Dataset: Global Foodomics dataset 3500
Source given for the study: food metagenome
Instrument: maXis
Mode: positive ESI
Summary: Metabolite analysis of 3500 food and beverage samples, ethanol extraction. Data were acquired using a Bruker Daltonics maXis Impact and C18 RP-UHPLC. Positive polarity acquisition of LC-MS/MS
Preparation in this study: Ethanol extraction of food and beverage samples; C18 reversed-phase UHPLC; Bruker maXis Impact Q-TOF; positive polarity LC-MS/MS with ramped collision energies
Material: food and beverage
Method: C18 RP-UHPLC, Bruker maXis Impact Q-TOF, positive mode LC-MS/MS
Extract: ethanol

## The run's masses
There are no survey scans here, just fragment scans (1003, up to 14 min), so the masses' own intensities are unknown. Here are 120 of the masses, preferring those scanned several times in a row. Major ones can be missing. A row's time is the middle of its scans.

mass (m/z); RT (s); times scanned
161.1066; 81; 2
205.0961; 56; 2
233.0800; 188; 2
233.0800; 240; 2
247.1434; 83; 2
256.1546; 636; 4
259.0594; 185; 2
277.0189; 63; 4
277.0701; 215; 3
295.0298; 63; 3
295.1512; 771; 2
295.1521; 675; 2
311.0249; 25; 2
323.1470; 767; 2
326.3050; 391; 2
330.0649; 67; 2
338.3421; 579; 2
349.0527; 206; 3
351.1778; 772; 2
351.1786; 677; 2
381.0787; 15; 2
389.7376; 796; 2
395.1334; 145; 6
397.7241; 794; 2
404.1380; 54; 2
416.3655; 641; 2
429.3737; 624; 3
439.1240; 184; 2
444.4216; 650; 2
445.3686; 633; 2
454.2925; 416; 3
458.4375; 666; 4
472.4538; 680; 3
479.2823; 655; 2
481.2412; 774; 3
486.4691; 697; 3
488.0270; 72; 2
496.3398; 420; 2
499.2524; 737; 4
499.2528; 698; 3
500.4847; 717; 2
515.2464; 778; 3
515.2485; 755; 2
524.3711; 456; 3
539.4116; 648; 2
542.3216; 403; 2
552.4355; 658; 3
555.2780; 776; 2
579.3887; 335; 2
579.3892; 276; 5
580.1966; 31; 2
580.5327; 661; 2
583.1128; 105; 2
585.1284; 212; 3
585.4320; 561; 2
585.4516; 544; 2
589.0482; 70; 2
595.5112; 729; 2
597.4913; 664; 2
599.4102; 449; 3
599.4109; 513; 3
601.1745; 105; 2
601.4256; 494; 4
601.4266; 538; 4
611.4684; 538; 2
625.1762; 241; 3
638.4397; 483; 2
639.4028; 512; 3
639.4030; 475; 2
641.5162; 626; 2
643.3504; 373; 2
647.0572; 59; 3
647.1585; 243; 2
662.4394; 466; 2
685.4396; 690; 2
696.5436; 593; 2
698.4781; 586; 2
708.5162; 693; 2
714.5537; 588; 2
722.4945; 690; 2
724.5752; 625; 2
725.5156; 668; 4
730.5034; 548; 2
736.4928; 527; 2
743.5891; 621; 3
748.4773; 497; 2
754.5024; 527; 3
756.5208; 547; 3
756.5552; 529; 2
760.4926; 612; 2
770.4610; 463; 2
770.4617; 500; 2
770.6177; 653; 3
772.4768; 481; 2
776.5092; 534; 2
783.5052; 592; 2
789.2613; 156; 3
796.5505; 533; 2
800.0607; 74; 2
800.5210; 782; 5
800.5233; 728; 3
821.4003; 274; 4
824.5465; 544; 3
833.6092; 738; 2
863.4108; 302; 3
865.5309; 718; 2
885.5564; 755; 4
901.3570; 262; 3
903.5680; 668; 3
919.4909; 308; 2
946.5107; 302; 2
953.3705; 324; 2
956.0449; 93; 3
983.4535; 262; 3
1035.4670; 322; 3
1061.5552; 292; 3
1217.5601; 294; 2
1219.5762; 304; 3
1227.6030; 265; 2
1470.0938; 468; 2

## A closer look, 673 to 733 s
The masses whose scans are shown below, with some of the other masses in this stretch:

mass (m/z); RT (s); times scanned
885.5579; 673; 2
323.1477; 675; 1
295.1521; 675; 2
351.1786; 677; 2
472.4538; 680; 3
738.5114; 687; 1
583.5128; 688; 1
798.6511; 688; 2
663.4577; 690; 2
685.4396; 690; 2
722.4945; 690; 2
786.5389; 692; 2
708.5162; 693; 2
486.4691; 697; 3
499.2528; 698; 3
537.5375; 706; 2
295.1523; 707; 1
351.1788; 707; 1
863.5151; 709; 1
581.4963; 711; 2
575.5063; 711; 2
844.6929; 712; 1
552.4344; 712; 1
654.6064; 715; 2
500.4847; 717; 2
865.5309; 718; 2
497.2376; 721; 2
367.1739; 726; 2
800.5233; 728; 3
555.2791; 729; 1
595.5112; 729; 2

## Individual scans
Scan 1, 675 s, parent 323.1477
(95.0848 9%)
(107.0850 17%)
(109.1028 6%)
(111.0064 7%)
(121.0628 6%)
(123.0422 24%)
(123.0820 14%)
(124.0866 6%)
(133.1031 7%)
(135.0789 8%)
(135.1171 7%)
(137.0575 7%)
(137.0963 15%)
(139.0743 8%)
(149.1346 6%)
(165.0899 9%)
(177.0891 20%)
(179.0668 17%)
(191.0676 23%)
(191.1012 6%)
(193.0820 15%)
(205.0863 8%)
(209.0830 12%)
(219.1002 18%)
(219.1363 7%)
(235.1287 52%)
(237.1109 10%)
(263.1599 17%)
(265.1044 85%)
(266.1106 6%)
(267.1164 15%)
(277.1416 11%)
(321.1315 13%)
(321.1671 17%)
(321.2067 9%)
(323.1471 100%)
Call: Precursor loses CH2O2 to 277.1416, C6H10O4 to 177.0891. C15H24NaO6+; most likely C15H24O6 as [M+Na]+. No structure assigned.

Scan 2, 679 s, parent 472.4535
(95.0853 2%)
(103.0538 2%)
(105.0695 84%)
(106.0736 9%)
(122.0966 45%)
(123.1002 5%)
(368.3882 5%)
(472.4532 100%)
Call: C32H58NO+; most likely C32H57NO as [M+H]+. No structure assigned. Likely class: Fatty Acyls.
Chance of each structure for C32H57NO [M+H]+: N-(2-phenylethyl) tetracosanamide, CCCCCCCCCCCCCCCCCCCCCCCC(=O)NCCc1ccccc1 (0.50) | something else (0.50)

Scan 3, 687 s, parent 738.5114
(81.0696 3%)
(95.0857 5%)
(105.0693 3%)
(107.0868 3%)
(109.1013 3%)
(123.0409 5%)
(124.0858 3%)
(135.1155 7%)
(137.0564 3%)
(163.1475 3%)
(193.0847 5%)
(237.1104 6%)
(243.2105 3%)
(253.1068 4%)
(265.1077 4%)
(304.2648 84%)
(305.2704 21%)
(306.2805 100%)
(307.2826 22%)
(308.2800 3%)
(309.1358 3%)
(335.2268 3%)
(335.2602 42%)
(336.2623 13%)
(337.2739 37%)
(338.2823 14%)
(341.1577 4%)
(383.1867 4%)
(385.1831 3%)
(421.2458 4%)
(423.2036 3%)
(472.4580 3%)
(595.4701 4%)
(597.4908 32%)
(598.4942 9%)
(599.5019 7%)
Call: Precursor loses C2H8NO4P to 597.4908. C41H73NO8P+; most likely C41H72NO8P as [M+H]+. No structure assigned.
Chance of each structure for C41H72NO8P [M+H]+: CCC=CCC=CCC=CCCCCCCCC(=O)OCC(O)COP(=O)(O)OCCNC(=O)CCCCCCCC=CCC=CCCCCC (0.24) | something else (0.76)

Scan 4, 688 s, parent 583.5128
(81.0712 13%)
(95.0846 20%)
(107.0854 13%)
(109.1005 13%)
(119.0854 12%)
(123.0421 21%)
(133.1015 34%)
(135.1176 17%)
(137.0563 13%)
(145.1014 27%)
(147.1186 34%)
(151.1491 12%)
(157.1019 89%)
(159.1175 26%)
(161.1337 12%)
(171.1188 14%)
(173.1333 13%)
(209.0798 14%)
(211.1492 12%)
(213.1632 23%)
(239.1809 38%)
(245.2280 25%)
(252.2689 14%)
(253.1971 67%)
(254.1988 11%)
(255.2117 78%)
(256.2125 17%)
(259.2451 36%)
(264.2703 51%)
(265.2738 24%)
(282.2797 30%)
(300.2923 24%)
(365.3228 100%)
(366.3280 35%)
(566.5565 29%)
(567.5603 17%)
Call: Low-mass fragments fit 145.1014 C11H13+, 135.1176 C10H15+, 133.1015 C10H13+, 119.0854 C9H11+, 107.0854 C8H11+. Formula: undetermined. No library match.

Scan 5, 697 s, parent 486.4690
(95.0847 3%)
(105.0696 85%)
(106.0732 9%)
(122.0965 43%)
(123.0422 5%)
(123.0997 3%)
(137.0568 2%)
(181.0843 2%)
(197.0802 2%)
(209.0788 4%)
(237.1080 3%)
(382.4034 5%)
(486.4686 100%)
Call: Assigned ions: 382.4034 C25H52NO+, 122.0965 C8H12N+, 105.0696 C8H9+. C33H60NO+; most likely C33H59NO as [M+H]+. No structure assigned. Likely class: Fatty Acyls.
Chance of each structure for C33H59NO [M+H]+: CCCCCCCCCCCCCCCCCCCCCCCCC(=O)NCCc1ccccc1 (in silico) (0.14) | something else (0.86)

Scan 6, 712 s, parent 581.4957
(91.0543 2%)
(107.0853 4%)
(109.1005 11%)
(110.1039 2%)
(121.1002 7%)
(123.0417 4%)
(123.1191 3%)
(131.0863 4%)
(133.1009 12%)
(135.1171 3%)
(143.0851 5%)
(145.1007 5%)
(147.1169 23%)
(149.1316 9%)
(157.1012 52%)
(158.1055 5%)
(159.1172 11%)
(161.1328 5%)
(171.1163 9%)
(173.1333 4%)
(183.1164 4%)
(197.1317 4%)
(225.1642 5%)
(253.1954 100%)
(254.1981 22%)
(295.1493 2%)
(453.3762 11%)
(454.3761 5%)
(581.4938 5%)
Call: Low-mass fragments fit 157.1012 C12H13+, 147.1169 C11H15+, 145.1007 C11H13+, 133.1009 C10H13+. Formula: undetermined. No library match.

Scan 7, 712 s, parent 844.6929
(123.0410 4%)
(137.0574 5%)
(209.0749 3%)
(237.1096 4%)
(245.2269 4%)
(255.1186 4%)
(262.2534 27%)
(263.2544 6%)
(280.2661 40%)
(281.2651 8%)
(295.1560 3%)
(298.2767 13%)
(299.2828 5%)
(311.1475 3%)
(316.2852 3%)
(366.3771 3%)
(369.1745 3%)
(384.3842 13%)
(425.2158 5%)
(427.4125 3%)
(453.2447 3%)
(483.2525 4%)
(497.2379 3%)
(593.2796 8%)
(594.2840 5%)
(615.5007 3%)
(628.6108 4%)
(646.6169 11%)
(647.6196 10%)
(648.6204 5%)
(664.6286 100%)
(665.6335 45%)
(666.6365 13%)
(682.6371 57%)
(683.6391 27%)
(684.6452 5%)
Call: C48H94NO10+; most likely C48H93NO10 as [M+H]+. No structure assigned. Likely class: Sphingolipids.

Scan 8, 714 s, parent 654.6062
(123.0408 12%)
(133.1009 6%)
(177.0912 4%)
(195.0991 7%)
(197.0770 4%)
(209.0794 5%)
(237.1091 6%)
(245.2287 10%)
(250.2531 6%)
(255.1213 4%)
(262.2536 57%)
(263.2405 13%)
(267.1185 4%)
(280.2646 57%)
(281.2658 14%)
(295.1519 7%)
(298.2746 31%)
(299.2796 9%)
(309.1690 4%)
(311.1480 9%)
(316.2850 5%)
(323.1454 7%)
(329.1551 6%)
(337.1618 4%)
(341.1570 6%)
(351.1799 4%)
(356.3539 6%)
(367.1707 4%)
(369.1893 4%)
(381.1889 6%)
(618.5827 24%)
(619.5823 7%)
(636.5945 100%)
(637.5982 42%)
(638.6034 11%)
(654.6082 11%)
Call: Peaks explained: 636.5945 C40H78NO4+, 618.5827 C40H76NO3+, 298.2746 C18H36NO2+, 280.2646 C18H34NO+, 262.2536 C18H32N+, 195.0991 C11H15O3+. C40H80NO5+; most likely C40H79NO5 as [M+H]+. No structure assigned.

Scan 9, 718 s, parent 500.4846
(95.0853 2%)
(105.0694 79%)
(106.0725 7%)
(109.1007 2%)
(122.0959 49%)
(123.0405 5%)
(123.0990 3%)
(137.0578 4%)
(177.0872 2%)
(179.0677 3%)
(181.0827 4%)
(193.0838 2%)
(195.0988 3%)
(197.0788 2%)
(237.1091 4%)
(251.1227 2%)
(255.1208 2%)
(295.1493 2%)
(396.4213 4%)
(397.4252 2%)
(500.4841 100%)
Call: Tentative formulas, best first: C34H62NO+, score 0.28. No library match.

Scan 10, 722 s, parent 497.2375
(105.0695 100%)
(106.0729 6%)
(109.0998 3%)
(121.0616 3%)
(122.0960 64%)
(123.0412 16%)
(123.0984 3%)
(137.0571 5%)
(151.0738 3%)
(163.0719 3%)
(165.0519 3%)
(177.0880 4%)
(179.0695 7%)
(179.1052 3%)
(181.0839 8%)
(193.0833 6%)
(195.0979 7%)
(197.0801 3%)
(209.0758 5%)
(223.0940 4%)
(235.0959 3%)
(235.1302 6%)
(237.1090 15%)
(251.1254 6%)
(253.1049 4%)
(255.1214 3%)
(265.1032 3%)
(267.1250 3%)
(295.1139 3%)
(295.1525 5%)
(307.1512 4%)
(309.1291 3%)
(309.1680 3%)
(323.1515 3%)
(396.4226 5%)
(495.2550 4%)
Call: Low-mass fragments fit 122.0960 C8H12N+, 105.0695 C8H9+. Formula: undetermined. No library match.

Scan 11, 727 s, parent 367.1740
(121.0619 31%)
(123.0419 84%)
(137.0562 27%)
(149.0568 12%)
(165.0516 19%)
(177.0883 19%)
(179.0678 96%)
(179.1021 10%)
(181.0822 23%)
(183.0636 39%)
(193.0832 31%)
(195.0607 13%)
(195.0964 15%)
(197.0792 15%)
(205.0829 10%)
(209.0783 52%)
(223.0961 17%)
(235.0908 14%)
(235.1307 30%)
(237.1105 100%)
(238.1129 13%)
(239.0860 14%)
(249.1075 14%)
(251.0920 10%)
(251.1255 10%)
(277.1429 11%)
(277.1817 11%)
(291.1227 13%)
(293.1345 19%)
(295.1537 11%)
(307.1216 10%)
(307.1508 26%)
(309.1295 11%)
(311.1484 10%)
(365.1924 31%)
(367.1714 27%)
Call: Precursor loses C2H4O2 to 307.1508, C5H8O4 to 235.1307. Ion formula probably C17H28NaO7+. The call may need more than this one scan.

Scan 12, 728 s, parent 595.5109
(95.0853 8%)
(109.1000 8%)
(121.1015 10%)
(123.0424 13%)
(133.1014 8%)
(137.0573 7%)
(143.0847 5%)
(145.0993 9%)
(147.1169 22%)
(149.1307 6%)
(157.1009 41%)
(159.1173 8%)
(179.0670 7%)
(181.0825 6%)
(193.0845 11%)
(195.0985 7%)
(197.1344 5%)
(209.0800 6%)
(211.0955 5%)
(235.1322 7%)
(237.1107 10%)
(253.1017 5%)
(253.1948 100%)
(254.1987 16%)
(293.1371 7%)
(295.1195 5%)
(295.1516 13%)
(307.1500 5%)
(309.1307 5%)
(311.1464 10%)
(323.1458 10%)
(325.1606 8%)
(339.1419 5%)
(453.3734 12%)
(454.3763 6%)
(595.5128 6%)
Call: Low-mass fragments fit 157.1009 C12H13+, 147.1169 C11H15+, 133.1014 C10H13+, 121.1015 C9H13+, 95.0853 C7H11+. Formula: undetermined. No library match.

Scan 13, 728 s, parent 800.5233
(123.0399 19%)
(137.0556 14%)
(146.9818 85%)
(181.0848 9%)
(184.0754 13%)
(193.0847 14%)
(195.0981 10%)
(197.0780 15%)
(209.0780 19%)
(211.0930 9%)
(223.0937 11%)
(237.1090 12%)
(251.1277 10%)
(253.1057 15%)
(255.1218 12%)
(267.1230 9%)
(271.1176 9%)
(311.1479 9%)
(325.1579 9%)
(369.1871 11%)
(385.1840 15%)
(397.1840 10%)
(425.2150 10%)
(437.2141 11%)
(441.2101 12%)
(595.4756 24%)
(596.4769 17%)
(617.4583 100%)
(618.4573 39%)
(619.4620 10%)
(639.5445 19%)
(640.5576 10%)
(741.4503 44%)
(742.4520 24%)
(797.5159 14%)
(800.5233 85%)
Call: Precursor loses C3H9N to 741.4503. Formula: undetermined. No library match.

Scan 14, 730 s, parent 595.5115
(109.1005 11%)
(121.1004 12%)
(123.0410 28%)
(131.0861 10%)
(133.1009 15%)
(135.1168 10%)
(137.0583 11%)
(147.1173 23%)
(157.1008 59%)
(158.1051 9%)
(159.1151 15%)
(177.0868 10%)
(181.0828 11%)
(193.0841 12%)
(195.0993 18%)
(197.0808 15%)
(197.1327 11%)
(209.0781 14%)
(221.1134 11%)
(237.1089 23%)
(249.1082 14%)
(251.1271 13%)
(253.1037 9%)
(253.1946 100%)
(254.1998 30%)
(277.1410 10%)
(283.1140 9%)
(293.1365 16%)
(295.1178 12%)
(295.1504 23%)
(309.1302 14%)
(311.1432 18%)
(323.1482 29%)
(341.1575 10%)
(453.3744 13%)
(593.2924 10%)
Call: Low-mass fragments fit 157.1008 C12H13+, 135.1168 C10H15+, 133.1009 C10H13+. Formula: undetermined. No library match.

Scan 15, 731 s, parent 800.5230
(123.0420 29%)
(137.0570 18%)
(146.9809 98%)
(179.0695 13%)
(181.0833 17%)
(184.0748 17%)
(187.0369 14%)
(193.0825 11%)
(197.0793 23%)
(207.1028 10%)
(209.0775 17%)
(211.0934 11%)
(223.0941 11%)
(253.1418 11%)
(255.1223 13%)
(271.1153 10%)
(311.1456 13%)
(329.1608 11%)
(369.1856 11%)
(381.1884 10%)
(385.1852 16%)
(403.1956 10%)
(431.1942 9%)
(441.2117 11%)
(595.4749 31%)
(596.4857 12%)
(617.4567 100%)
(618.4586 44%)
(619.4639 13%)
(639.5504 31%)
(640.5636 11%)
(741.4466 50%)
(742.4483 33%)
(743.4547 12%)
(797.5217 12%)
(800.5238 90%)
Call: Precursor loses C3H9N to 741.4466. Formula: undetermined. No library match.

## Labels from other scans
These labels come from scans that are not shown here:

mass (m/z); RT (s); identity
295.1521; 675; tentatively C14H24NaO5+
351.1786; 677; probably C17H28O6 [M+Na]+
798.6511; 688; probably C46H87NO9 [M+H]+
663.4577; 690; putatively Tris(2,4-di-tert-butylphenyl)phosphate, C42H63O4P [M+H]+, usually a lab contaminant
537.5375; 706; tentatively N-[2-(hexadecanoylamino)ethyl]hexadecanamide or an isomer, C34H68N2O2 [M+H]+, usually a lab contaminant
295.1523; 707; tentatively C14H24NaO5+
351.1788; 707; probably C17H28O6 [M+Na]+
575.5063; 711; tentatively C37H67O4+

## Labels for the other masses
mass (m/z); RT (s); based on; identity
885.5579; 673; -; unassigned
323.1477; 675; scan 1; probably C15H24O6 [M+Na]+
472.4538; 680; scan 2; probably C32H57NO [M+H]+
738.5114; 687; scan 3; probably C41H72NO8P [M+H]+
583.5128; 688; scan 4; unassigned
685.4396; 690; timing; probably [M+Na]+ of the molecule that gives 663.4577 (putatively Tris(2,4-di-tert-butylphenyl)phosphate), usually a lab contaminant
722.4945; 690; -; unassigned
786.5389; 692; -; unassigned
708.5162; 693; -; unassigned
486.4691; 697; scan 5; probably C33H59NO [M+H]+
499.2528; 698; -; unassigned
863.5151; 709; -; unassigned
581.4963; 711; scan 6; unassigned
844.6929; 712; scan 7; probably C48H93NO10 [M+H]+
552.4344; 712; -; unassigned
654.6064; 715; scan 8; probably C40H79NO5 [M+H]+
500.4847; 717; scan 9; unassigned
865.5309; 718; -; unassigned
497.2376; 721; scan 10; unassigned
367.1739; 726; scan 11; tentatively C17H28NaO7+
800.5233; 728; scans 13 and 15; unassigned
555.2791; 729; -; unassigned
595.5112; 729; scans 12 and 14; unassigned

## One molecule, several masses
- At 690 s, 2 masses probably come from one molecule, putatively Tris(2,4-di-tert-butylphenyl)phosphate (C42H63O4P), usually a lab contaminant: 663.4577 [M+H]+ and 685.4396 [M+Na]+.